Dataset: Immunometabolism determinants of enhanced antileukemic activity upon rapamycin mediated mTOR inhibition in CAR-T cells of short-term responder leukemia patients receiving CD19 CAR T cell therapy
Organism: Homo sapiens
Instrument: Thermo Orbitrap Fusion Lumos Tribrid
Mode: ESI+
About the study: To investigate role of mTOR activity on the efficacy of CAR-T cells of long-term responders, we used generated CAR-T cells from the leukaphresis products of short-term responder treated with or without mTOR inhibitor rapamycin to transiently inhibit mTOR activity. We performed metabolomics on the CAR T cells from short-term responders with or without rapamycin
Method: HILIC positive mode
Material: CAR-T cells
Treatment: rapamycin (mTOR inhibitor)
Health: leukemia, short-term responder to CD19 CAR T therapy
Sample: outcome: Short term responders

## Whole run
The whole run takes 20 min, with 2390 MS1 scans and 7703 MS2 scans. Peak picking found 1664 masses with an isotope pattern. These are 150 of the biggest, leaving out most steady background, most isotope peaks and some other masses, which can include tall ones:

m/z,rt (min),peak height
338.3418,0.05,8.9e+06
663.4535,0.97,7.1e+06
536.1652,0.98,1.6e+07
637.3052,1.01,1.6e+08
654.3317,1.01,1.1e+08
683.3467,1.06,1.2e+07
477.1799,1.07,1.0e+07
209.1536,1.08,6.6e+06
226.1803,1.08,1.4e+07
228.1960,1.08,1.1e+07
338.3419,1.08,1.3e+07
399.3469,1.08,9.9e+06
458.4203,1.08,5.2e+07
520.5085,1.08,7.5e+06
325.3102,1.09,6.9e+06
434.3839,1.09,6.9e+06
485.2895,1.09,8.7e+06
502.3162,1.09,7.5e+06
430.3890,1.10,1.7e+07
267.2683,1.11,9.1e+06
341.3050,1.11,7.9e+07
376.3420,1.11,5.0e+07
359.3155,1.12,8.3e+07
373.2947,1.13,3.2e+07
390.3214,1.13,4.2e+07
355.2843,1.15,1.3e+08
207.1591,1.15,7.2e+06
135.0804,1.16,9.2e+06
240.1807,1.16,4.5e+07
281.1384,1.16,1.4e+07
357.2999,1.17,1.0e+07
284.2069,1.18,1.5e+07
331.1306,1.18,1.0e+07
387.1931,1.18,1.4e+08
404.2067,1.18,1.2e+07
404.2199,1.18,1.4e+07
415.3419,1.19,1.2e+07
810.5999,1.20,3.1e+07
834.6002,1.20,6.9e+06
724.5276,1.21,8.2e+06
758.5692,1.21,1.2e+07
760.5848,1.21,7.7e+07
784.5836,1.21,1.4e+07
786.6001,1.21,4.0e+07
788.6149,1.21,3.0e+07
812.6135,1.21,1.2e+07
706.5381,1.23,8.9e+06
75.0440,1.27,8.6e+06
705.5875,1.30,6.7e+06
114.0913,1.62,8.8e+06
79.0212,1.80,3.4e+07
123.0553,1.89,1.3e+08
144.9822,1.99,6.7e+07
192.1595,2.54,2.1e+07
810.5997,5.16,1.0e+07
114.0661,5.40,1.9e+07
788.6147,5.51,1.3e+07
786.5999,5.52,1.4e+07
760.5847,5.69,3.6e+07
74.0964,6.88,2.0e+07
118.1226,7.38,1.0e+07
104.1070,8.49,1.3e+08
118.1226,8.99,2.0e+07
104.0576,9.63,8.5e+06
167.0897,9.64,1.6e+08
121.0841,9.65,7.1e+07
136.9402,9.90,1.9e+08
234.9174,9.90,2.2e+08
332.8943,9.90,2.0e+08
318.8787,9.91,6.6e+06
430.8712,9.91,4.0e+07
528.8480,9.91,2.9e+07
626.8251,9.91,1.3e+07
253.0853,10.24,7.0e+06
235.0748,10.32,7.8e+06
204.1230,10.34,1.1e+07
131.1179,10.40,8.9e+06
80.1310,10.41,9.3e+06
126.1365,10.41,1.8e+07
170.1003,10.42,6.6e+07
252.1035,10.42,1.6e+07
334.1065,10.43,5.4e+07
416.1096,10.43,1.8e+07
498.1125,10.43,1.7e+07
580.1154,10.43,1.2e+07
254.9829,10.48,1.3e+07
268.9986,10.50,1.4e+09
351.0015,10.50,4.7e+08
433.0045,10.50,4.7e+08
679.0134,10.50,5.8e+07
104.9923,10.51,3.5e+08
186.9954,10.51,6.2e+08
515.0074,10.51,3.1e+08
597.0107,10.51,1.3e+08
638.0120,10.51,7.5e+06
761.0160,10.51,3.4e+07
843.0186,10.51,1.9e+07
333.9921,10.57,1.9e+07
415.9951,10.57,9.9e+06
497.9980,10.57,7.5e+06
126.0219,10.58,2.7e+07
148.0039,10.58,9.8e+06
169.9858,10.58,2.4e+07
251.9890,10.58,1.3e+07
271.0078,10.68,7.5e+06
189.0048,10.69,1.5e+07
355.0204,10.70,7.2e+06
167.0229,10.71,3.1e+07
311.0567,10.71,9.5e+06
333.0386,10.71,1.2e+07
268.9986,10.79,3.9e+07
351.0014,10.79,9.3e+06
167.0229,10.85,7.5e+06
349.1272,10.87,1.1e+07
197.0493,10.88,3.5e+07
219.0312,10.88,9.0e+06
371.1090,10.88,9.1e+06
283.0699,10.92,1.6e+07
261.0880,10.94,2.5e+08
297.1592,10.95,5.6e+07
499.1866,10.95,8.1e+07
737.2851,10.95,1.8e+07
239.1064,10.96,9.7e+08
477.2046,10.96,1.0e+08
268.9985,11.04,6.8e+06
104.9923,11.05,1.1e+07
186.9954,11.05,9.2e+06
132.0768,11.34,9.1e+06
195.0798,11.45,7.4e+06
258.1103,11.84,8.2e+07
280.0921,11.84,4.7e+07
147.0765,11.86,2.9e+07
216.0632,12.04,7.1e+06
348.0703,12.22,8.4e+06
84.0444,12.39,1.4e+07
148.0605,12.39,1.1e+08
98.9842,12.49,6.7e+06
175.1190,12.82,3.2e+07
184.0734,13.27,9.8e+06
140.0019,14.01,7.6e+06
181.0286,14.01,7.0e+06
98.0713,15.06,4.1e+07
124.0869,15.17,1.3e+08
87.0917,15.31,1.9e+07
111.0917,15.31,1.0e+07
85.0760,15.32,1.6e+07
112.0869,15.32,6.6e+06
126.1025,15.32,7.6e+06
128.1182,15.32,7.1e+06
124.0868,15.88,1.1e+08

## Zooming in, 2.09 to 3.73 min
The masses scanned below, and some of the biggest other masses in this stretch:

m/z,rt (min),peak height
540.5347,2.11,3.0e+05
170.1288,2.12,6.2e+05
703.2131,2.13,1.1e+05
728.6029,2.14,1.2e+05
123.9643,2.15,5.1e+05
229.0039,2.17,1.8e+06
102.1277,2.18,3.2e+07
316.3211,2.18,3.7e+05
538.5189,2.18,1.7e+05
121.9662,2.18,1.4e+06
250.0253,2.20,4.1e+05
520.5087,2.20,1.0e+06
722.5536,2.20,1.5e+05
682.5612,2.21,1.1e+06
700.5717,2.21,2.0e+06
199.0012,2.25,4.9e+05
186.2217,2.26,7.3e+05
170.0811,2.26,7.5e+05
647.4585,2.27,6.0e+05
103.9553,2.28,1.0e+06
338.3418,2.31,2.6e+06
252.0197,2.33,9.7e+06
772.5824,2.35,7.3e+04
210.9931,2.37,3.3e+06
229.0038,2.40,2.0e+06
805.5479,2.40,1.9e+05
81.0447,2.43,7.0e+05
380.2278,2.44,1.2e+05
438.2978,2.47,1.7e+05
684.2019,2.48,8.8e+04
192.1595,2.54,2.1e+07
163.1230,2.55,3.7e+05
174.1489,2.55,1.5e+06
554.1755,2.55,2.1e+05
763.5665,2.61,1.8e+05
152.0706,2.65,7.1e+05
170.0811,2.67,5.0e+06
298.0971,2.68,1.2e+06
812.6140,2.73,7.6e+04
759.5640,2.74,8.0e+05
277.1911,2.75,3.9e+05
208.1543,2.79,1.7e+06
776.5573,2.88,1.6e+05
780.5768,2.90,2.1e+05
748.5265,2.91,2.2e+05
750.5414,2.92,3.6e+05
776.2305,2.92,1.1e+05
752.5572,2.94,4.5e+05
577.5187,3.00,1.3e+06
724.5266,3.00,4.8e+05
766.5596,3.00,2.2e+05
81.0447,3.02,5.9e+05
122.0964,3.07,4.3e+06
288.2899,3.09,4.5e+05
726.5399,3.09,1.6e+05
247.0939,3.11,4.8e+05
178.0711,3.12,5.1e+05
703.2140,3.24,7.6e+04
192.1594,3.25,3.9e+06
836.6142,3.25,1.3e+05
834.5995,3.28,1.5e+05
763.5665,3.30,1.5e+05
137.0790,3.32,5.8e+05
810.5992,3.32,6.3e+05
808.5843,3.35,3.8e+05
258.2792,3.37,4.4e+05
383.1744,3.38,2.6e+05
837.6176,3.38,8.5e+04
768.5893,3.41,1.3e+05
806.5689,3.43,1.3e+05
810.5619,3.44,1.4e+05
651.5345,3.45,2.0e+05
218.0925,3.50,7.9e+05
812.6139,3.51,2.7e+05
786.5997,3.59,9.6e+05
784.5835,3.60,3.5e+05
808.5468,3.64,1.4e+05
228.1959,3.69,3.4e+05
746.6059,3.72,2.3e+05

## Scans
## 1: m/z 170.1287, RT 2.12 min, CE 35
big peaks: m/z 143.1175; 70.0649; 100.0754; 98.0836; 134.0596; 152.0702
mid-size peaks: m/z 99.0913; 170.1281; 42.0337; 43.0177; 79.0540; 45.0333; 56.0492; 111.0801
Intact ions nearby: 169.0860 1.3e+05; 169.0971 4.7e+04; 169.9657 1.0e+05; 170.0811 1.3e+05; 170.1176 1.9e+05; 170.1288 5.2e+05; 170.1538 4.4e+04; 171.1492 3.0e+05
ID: C8H16N3O+; most likely C8H15N3O as [M+H]+. No structure assigned. Estimated probability 0.95.
Ranked candidates for C8H15N3O [M+H]+:
  2-[4-(2-hydroxyethyl)piperazin-1-yl]acetonitrile, N#CCN1CCN(CCO)CC1: 0.52
  not listed: 0.48
Peak assignments:
  42.0337 = C2H4N+
  43.0177 = C2H3O+
  45.0333 = C2H5O+
  56.0492 = C3H6N+
  70.0649 = C4H8N+
  79.0540 = C6H7+ (loss of C2H9N3O)
  99.0913 = C5H11N2+ (loss of C3H5NO)
  100.0754 = C5H10NO+ (loss of C3H6N2)
  111.0801 = C7H11O+ (loss of CH5N3)
  143.1175 = C7H15N2O+ (loss of HCN)
  170.1281 = C8H16N3O+ precursor

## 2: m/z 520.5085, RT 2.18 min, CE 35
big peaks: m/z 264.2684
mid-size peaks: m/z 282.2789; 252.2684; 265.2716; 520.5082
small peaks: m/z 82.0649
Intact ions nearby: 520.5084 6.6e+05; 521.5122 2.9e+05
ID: Ion formula C34H66NO2+; adduct and structure open. Estimated probability 1.00. Likely class: Sphingolipids.
Peak assignments:
  82.0649 = C5H8N+
  252.2684 = C17H34N+
  264.2684 = C18H34N+
  282.2789 = C18H36NO+
  520.5082 = C34H66NO2+ precursor

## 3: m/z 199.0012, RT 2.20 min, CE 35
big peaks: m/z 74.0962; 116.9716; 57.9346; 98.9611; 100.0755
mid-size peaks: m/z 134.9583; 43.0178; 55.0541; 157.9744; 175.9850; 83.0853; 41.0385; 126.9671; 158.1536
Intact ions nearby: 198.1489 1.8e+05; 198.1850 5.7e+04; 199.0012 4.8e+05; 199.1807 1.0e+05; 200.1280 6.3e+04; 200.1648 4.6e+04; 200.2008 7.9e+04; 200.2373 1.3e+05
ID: Likely nickel adduct ion: NiC6H9N2O2+. Estimated probability 0.73.

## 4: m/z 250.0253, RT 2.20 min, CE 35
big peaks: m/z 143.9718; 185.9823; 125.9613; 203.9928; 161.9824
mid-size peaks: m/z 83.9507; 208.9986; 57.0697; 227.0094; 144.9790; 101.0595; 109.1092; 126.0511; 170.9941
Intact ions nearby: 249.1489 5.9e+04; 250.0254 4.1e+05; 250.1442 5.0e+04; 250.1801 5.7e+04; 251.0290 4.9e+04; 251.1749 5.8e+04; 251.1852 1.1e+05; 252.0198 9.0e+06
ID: Reads as inorganic or metal-containing ion. Estimated probability 0.80.

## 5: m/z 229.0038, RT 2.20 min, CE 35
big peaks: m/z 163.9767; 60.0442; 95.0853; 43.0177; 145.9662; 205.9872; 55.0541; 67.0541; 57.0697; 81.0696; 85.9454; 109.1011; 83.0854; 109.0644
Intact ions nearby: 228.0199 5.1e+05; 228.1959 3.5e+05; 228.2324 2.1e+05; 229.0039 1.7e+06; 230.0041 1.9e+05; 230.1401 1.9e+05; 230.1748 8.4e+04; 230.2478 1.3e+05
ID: No confident match or formula.

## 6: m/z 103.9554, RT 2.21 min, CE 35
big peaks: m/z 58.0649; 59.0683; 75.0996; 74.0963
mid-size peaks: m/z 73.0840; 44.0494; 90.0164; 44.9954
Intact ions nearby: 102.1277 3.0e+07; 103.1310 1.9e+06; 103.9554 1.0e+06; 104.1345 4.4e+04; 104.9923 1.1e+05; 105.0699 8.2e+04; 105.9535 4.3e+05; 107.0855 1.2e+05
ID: Unassigned.

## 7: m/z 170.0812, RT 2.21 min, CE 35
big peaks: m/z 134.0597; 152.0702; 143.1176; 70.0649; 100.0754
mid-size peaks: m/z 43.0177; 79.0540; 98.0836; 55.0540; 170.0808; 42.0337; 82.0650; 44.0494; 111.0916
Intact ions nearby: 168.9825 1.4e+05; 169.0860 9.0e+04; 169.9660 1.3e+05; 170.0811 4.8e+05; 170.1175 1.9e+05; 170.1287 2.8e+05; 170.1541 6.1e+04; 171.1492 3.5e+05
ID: [M+H]+ of C8H11NO3; best candidate, uncertain: pyridoxine, Cc1ncc(CO)c(CO)c1O. The call may need more than this one scan. Estimated probability 0.62. The spectrum may be mixed.
Ranked candidates for C8H11NO3 [M+H]+:
  pyridoxine, Cc1ncc(CO)c(CO)c1O: 0.62
  not listed: 0.38
Peak assignments:
  42.0337 = C2H4N+
  43.0177 = C2H3O+
  44.0494 = C2H6N+
  55.0540 = C4H7+
  70.0649 = C4H8N+
  79.0540 = C6H7+ (loss of C2H5NO3)
  82.0650 = C5H8N+ (loss of C3H4O3)
  100.0754 = C5H10NO+ (loss of C3H2O2)
  134.0597 = C8H8NO+ (loss of 2 H2O)
  152.0702 = C8H10NO2+ (loss of H2O)
  170.0808 = C8H12NO3+ precursor

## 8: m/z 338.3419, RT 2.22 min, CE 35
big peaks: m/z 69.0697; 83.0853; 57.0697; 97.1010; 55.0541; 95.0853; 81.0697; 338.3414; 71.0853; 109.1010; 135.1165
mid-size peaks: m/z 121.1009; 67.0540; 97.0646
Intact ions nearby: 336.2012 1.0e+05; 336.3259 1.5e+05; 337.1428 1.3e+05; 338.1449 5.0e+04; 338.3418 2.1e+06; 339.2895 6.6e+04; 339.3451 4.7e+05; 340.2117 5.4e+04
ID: C22H44NO+; most likely C22H43NO as [M+H]+. No structure assigned. Estimated probability 0.92. Likely class: Fatty Acyls.
Peak assignments:
  55.0541 = C4H7+
  57.0697 = C4H9+
  67.0540 = C5H7+
  69.0697 = C5H9+
  71.0853 = C5H11+
  81.0697 = C6H9+
  83.0853 = C6H11+
  95.0853 = C7H11+
  97.0646 = C6H9O+
  97.1010 = C7H13+
  109.1010 = C8H13+
  121.1009 = C9H13+
  135.1165 = C10H15+
  338.3414 = C22H44NO+ precursor

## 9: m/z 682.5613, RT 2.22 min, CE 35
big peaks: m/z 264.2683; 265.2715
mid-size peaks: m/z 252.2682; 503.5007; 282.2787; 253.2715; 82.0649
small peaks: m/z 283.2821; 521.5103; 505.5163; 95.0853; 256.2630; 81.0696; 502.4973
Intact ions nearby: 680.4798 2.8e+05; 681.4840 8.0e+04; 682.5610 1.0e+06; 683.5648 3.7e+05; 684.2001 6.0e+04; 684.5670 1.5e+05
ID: Tentative composition C40H76NO7+. Another ion of the same compound would help confirm this. Estimated probability 0.75.
Peak assignments:
  82.0649 = C5H8N+
  252.2682 = C17H34N+
  264.2683 = C18H34N+
  282.2787 = C18H36NO+

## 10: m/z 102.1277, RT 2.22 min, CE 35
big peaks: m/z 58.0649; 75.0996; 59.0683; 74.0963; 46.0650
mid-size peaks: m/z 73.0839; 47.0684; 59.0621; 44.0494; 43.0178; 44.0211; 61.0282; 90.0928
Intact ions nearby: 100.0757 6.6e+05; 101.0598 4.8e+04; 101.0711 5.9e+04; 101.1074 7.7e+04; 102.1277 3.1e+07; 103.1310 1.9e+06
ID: [M+H]+ of C6H15N, probably Triethylamine, CCN(CC)CC. Some main peaks are unassigned, so the spectrum may be mixed.

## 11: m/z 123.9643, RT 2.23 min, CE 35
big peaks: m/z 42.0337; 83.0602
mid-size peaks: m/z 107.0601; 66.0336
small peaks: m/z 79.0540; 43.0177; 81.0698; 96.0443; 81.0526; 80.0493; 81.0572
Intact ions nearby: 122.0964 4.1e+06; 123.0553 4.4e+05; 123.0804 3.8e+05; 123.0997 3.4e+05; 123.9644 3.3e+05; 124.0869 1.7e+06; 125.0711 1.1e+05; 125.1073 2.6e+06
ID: No confident match or formula. The spectrum may be mixed.

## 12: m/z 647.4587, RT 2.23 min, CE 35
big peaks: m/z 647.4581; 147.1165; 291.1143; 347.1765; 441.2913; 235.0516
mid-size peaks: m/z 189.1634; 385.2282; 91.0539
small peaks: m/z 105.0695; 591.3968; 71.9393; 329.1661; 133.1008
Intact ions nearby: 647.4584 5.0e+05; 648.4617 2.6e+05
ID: [M+H]+ of C42H63O3P; a weak lead is Irgafos 168, CC(C)(C)c1ccc(OP(Oc2ccc(C(C)(C)C)cc2C(C)(C)C)Oc2ccc(C(C)(C)C)cc2C(C)(C)C)c(C(C)(C)C)c1 or something close to it. Estimated probability 0.61. Likely class: Benzene and substituted derivatives.
Ranked candidates for C42H63O3P [M+H]+:
  Irgafos 168, CC(C)(C)c1ccc(OP(Oc2ccc(C(C)(C)C)cc2C(C)(C)C)Oc2ccc(C(C)(C)C)cc2C(C)(C)C)c(C(C)(C)C)c1: 0.42
  tris(3,5-ditert-butylphenyl) phosphite, CC(C)(C)c1cc(OP(Oc2cc(C(C)(C)C)cc(C(C)(C)C)c2)Oc2cc(C(C)(C)C)cc(C(C)(C)C)c2)cc(C(C)(C)C)c1: 0.04
  not listed: 0.54
Peak assignments:
  91.0539 = C7H7+
  105.0695 = C8H9+
  133.1008 = C10H13+
  147.1165 = C11H15+
  189.1634 = C14H21+
  235.0516 = C12H12O3P+
  291.1143 = C16H20O3P+
  347.1765 = C20H28O3P+
  647.4581 = C42H64O3P+ precursor

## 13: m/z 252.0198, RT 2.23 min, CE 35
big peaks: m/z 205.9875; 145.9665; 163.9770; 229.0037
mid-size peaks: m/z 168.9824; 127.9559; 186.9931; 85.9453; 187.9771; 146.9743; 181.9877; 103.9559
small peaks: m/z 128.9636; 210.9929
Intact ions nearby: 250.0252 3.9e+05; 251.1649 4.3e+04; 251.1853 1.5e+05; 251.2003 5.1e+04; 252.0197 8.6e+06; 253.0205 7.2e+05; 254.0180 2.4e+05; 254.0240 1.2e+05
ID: Reads as inorganic or metal-containing ion. Estimated probability 0.80.

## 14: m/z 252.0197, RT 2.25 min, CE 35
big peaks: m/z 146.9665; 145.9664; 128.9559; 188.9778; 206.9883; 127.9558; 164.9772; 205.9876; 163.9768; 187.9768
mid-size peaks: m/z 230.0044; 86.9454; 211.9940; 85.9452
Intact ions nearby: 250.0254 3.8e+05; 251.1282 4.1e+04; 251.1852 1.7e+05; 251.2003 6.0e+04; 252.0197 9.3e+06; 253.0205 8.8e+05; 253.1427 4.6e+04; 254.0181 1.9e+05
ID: Reads as inorganic or metal-containing ion. Estimated probability 0.80.

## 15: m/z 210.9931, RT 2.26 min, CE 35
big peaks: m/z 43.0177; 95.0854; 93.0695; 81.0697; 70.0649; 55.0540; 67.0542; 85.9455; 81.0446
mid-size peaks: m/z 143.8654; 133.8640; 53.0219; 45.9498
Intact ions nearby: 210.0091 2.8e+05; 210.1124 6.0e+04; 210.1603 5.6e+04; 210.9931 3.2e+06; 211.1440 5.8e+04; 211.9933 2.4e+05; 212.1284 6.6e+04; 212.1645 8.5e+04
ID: Not annotated.

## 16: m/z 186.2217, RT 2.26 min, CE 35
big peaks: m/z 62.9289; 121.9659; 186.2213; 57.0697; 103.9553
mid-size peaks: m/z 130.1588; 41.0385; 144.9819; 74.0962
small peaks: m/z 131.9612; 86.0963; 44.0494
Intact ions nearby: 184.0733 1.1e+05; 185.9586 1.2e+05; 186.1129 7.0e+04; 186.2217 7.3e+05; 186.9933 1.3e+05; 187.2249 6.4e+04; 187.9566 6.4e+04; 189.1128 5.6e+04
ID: Ion formula C12H28N+; adduct and structure open. A better scan would help confirm this. Some main peaks are unassigned, so the spectrum may be mixed.

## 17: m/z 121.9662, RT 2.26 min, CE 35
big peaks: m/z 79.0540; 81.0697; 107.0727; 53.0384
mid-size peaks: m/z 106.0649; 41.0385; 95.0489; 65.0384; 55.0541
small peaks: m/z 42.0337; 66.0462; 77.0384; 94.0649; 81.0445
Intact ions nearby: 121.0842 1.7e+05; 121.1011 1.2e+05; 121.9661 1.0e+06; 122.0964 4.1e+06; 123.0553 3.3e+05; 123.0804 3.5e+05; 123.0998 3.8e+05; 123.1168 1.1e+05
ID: No annotation. The spectrum may be mixed.

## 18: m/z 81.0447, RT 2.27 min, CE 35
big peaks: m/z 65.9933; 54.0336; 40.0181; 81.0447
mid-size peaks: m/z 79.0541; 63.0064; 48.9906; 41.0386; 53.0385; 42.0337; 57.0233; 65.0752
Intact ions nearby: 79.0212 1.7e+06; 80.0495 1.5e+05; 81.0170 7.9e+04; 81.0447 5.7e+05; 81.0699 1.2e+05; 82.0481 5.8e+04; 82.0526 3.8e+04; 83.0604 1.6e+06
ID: Ion formula C4H5N2+; adduct and structure open.

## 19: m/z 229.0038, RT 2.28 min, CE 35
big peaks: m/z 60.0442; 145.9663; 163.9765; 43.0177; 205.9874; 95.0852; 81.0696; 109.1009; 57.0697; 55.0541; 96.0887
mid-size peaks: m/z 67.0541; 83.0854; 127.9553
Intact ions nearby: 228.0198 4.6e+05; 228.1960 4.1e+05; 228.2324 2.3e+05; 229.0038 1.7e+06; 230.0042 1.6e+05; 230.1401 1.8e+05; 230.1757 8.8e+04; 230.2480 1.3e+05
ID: Unknown.

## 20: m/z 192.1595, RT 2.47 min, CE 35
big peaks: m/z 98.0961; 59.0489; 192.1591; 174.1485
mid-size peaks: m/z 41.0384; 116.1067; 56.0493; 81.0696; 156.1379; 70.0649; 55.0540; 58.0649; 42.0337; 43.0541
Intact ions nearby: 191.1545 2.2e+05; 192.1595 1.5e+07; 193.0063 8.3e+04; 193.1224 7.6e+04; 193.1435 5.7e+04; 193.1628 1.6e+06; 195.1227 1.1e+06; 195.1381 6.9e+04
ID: [M+H]+ of Triisopropanolamine (C9H21NO3); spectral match. CC(O)CN(CC(C)O)CC(C)O.
Peak assignments:
  41.0384 = C3H5+
  42.0337 = C2H4N+
  43.0541 = C3H7+
  55.0540 = C4H7+
  56.0493 = C3H6N+
  58.0649 = C3H8N+
  59.0489 = C3H7O+
  70.0649 = C4H8N+
  81.0696 = C6H9+
  98.0961 = C6H12N+
  116.1067 = C6H14NO+ (loss of C3H8O2)
  156.1379 = C9H18NO+ (loss of 2 H2O)
  174.1485 = C9H20NO2+ (loss of H2O)
  192.1591 = C9H22NO3+ precursor

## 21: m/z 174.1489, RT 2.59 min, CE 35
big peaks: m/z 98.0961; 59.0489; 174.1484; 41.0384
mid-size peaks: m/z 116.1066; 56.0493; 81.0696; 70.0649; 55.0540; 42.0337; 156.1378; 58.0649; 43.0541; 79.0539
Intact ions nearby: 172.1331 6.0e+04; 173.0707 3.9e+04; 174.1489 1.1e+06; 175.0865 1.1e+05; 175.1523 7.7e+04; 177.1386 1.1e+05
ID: Appears at about the same time as scan 20, and together they fit one molecule, C9H21NO3, as [M+H]+ there and [M+H-H2O]+ here. That would make the ion C9H20NO2+.
Peak assignments:
  41.0384 = C3H5+
  42.0337 = C2H4N+
  43.0541 = C3H7+
  55.0540 = C4H7+
  56.0493 = C3H6N+
  58.0649 = C3H8N+
  59.0489 = C3H7O+
  70.0649 = C4H8N+
  79.0539 = C6H7+
  81.0696 = C6H9+
  98.0961 = C6H12N+ (loss of C3H8O2)
  116.1066 = C6H14NO+ (loss of C3H6O)
  156.1378 = C9H18NO+ (loss of H2O)
  174.1484 = C9H20NO2+ precursor

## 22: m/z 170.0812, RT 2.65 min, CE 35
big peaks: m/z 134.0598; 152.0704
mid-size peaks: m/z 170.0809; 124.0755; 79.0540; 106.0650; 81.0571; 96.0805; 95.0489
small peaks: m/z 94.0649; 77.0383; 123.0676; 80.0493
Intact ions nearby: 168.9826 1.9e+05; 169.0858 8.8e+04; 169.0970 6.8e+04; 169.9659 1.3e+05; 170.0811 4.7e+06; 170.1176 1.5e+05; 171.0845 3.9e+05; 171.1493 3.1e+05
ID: pyridoxine, C8H11NO3, [M+H]+, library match (level 2). SMILES OCc1cnc(C)c(O)c1CO A positional isomer or stereoisomer could give the same spectrum. Compound class: Organoheterocyclic compounds > Pyridines and derivatives.
Peak assignments:
  77.0383 = C6H5+ (loss of C2H7NO3)
  79.0540 = C6H7+ (loss of C2H5NO3)
  80.0493 = C5H6N+ (loss of C3H6O3)
  94.0649 = C6H8N+ (loss of C2H4O3)
  96.0805 = C6H10N+ (loss of C2H2O3)
  106.0650 = C7H8N+ (loss of CH2O2 + H2O)
  124.0755 = C7H10NO+ (loss of CH2O2)
  134.0598 = C8H8NO+ (loss of 2 H2O)
  152.0704 = C8H10NO2+ (loss of H2O)
  170.0809 = C8H12NO3+ precursor

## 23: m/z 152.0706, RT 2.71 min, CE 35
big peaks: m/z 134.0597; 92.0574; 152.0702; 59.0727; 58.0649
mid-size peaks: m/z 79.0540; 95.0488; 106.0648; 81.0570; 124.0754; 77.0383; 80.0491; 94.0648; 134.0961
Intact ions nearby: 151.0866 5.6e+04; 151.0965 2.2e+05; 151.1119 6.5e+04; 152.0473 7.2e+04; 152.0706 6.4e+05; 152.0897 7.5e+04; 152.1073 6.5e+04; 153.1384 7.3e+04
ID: Comes out with scan 22, and together they fit one molecule, C8H11NO3, as [M+H]+ there and [M+H-H2O]+ here. The ion is then C8H10NO2+.
Peak assignments:
  77.0383 = C6H5+ (loss of C2H5NO2)
  79.0540 = C6H7+ (loss of C2H3NO2)
  80.0491 = C5H6N+ (loss of C3H4O2)
  95.0488 = C6H7O+ (loss of C2H3NO)
  106.0648 = C7H8N+ (loss of CH2O2)
  124.0754 = C7H10NO+ (loss of CO)
  134.0597 = C8H8NO+ (loss of H2O)
  152.0702 = C8H10NO2+ precursor

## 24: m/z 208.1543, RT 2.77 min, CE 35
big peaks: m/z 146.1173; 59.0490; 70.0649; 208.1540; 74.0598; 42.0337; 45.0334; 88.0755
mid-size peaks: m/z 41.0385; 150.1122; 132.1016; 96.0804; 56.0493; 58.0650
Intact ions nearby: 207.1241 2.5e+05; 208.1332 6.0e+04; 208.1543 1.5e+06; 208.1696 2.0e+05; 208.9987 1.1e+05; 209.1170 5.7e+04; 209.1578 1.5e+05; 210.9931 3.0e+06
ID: Ion formula C9H22NO4+; adduct and structure open. Estimated probability 0.95.
Peak assignments:
  41.0385 = C3H5+
  42.0337 = C2H4N+
  45.0334 = C2H5O+
  56.0493 = C3H6N+
  58.0650 = C3H8N+
  59.0490 = C3H7O+
  70.0649 = C4H8N+
  74.0598 = C3H8NO+
  88.0755 = C4H10NO+
  96.0804 = C6H10N+
  132.1016 = C6H14NO2+ (loss of C3H8O2)
  146.1173 = C7H16NO2+ (loss of C2H6O2)
  150.1122 = C6H16NO3+ (loss of C3H6O)
  208.1540 = C9H22NO4+ precursor

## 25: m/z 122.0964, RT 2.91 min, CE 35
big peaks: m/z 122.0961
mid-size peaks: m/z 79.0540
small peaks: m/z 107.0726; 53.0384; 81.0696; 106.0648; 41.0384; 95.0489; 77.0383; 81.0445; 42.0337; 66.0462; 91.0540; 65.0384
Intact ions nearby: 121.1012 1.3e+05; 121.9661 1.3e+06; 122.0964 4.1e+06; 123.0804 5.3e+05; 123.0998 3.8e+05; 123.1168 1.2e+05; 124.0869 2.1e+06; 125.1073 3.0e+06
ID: [M+H]+ of C8H11N; best candidate, uncertain: 2,4,6-Trimethylpyridine, Cc1cc(C)nc(C)c1. Estimated probability 0.50. Likely class: Pyridines and derivatives.
Ranked candidates for C8H11N [M+H]+:
  2,4,6-Trimethylpyridine, Cc1cc(C)nc(C)c1: 0.50
  2,3,6-trimethylpyridine, Cc1ccc(C)c(C)n1: 0.06
  not listed: 0.44
Peak assignments:
  41.0384 = C3H5+ (loss of C5H7N)
  42.0337 = C2H4N+ (loss of C6H8)
  53.0384 = C4H5+ (loss of C4H7N)
  65.0384 = C5H5+ (loss of C3H7N)
  77.0383 = C6H5+ (loss of C2H7N)
  79.0540 = C6H7+ (loss of C2H5N)
  81.0696 = C6H9+ (loss of C2H3N)
  91.0540 = C7H7+ (loss of CH5N)
  106.0648 = C7H8N+ (loss of CH4)
  107.0726 = C7H9N+•
  122.0961 = C8H12N+ precursor

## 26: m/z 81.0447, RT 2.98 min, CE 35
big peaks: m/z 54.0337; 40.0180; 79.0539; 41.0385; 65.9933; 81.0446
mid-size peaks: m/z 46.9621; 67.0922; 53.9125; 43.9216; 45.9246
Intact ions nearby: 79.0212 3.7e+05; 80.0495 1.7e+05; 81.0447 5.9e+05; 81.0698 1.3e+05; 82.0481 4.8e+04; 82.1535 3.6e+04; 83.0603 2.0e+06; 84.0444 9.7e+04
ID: Tentative composition C4H5N2+. The call may need more than this one scan. Estimated probability 0.84.
Peak assignments:
  40.0180 = C2H2N+ (loss of C2H3N)
  41.0385 = C3H5+ (loss of CN2)
  54.0337 = C3H4N+ (loss of HCN)
  81.0446 = C4H5N2+ precursor

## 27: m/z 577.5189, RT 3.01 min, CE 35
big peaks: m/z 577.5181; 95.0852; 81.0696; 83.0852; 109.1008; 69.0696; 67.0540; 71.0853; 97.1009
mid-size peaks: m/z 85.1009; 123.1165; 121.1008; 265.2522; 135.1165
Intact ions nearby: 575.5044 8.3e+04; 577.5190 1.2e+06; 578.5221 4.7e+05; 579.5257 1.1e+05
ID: C37H69O4+; most likely C37H70O5 as [M+H-H2O]+. No structure assigned. Estimated probability 0.95. Likely class: Glycerolipids.
Peak assignments:
  67.0540 = C5H7+
  69.0696 = C5H9+
  71.0853 = C5H11+
  81.0696 = C6H9+
  83.0852 = C6H11+
  85.1009 = C6H13+
  95.0852 = C7H11+
  97.1009 = C7H13+
  109.1008 = C8H13+
  121.1008 = C9H13+
  123.1165 = C9H15+
  135.1165 = C10H15+
  265.2522 = C18H33O+
  577.5181 = C37H69O4+ precursor

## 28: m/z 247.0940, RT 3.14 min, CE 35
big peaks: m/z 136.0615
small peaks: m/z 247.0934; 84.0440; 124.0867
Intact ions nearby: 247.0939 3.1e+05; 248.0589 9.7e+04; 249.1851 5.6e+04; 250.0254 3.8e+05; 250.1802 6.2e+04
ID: Ion formula C10H11N6O2+; adduct and structure open. Estimated probability 0.95.
Ranked candidates for C10H10N6O2 [M+H]+:
  Nc1ncnc2c1ncn2C1CCC(=O)NC1=O (in silico): 0.09
  O=C1CCC(C(=O)Nc2ncnc3nc[nH]c23)N1 (in silico): 0.06
  not listed: 0.85
Peak assignments:
  136.0615 = C5H6N5+
  247.0934 = C10H11N6O2+ precursor

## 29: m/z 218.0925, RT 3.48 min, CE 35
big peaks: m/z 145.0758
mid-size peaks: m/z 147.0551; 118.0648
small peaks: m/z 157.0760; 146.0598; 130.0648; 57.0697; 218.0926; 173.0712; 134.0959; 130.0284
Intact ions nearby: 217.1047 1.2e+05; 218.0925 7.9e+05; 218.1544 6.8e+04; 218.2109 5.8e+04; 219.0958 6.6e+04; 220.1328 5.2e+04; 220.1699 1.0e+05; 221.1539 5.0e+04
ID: C11H12N3O2+; most likely C11H11N3O2 as [M+H]+. No structure assigned. Estimated probability 0.86.
Peak assignments:
  118.0648 = C8H8N+
  130.0648 = C9H8N+ (loss of C2H4N2O2)
  145.0758 = C9H9N2+ (loss of C2H3NO2)
  146.0598 = C9H8NO+ (loss of C2H4N2O)
  147.0551 = C8H7N2O+ (loss of C3H5NO)
  157.0760 = C10H9N2+ (loss of CH3NO2)
  218.0926 = C11H12N3O2+ precursor

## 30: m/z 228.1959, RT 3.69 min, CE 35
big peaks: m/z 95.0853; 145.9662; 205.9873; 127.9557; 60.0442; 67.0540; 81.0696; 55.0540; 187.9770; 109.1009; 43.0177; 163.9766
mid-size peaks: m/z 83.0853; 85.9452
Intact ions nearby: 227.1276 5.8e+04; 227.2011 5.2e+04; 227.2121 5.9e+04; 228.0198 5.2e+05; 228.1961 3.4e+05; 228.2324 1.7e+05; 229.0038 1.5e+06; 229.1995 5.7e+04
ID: Tentative composition C13H26NO2+. Estimated probability 0.80. The spectrum may be mixed.
Peak assignments:
  43.0177 = C2H3O+
  55.0540 = C4H7+
  60.0442 = C2H6NO+
  67.0540 = C5H7+
  81.0696 = C6H9+
  83.0853 = C6H11+
  95.0853 = C7H11+
  109.1009 = C8H13+

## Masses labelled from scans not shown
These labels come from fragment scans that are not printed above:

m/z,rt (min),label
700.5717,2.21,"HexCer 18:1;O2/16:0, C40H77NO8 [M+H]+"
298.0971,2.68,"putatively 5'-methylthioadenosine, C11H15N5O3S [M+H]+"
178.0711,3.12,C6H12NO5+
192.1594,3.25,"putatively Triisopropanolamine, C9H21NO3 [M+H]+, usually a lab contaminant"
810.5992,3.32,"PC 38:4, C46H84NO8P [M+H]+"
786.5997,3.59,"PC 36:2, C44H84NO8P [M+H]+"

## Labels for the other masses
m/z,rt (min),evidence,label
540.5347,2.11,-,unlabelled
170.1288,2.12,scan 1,probably C8H15N3O [M+H]+
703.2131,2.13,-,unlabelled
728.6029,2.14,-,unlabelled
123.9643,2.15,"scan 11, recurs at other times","unlabelled (perhaps background, or a peak's tail)"
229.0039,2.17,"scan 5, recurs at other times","unlabelled (perhaps background, or a peak's tail)"
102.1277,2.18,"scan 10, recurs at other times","likely Triethylamine, C6H15N [M+H]+ (the spectrum may be mixed), usually a lab contaminant (perhaps background, or a peak's tail)"
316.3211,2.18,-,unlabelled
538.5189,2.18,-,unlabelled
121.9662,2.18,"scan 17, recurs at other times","unlabelled (perhaps background, or a peak's tail)"
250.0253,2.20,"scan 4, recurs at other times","probably an inorganic or metal-containing ion (perhaps background, or a peak's tail)"
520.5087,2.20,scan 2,C34H66NO2+
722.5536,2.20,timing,probably [M+Na]+ of the molecule that gives 700.5717 (HexCer 18:1;O2/16:0)
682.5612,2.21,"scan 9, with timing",probably [M+H-H2O]+ of the molecule that gives 700.5717 (HexCer 18:1;O2/16:0)
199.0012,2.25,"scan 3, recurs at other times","probably a nickel adduct ion (perhaps background, or a peak's tail)"
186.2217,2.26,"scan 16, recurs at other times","probably C12H28N+ (the spectrum may be mixed) (perhaps background, or a peak's tail)"
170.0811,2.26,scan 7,"tentatively pyridoxine, C8H11NO3 [M+H]+ (the spectrum may be mixed)"
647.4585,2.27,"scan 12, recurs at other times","tentatively Irgafos 168 or an isomer, C42H63O3P [M+H]+, usually a lab contaminant (perhaps background, or a peak's tail)"
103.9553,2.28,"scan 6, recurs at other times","unlabelled (perhaps background, or a peak's tail)"
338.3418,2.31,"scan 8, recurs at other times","probably C22H43NO [M+H]+ (perhaps background, or a peak's tail)"
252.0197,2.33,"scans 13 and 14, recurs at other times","probably an inorganic or metal-containing ion (perhaps background, or a peak's tail)"
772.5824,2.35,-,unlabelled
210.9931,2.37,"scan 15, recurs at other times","unlabelled (perhaps background, or a peak's tail)"
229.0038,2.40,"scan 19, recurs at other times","unlabelled (perhaps background, or a peak's tail)"
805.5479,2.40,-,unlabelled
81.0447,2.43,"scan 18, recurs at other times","probably C4H5N2+ (perhaps background, or a peak's tail)"
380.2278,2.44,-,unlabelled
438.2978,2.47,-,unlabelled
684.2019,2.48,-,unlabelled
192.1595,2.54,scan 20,"putatively Triisopropanolamine, C9H21NO3 [M+H]+, usually a lab contaminant"
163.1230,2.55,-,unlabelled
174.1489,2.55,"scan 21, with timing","probably [M+H-H2O]+ of the molecule that gives 192.1595 (putatively Triisopropanolamine), usually a lab contaminant"
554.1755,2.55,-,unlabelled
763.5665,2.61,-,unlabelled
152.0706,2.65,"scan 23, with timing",probably [M+H-H2O]+ of the molecule that gives 170.0811 (putatively pyridoxine)
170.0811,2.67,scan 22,"putatively pyridoxine, C8H11NO3 [M+H]+"
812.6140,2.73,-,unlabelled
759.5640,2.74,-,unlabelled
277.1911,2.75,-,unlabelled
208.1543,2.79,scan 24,C9H22NO4+
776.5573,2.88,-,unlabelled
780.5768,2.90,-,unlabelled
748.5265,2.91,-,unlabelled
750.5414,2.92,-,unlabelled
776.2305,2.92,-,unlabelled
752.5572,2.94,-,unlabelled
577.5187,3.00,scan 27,probably C37H70O5 [M+H-H2O]+
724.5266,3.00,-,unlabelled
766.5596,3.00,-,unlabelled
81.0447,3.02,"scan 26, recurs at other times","tentatively C4H5N2+ (perhaps background, or a peak's tail)"
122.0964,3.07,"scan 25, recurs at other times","tentatively 2,4,6-Trimethylpyridine, C8H11N [M+H]+, usually a lab contaminant (perhaps background, or a peak's tail)"
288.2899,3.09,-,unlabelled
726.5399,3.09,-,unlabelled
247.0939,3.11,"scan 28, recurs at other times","C10H11N6O2+ (perhaps background, or a peak's tail)"
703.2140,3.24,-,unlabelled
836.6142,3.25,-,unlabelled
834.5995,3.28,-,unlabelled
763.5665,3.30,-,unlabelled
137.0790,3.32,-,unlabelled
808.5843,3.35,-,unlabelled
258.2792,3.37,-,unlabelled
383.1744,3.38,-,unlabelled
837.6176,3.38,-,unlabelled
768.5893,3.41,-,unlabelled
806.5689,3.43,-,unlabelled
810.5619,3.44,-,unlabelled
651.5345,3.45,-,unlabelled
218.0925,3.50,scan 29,probably C11H11N3O2 [M+H]+
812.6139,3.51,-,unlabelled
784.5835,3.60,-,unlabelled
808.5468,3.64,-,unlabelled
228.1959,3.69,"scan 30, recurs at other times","tentatively C13H26NO2+ (the spectrum may be mixed) (perhaps background, or a peak's tail)"
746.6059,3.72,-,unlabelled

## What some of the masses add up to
- At 2.21 min, 3 masses probably come from one molecule, HexCer 18:1;O2/16:0 (C40H77NO8): 700.5717 [M+H]+, 722.5536 [M+Na]+ and 682.5612 [M+H-H2O]+.
- At 2.54 min, 2 masses probably come from one molecule, putatively Triisopropanolamine (C9H21NO3), usually a lab contaminant: 192.1595 [M+H]+ and 174.1489 [M+H-H2O]+.
- At 2.67 min, 2 masses probably come from one molecule, putatively pyridoxine (C8H11NO3): 170.0811 [M+H]+ and 152.0706 [M+H-H2O]+.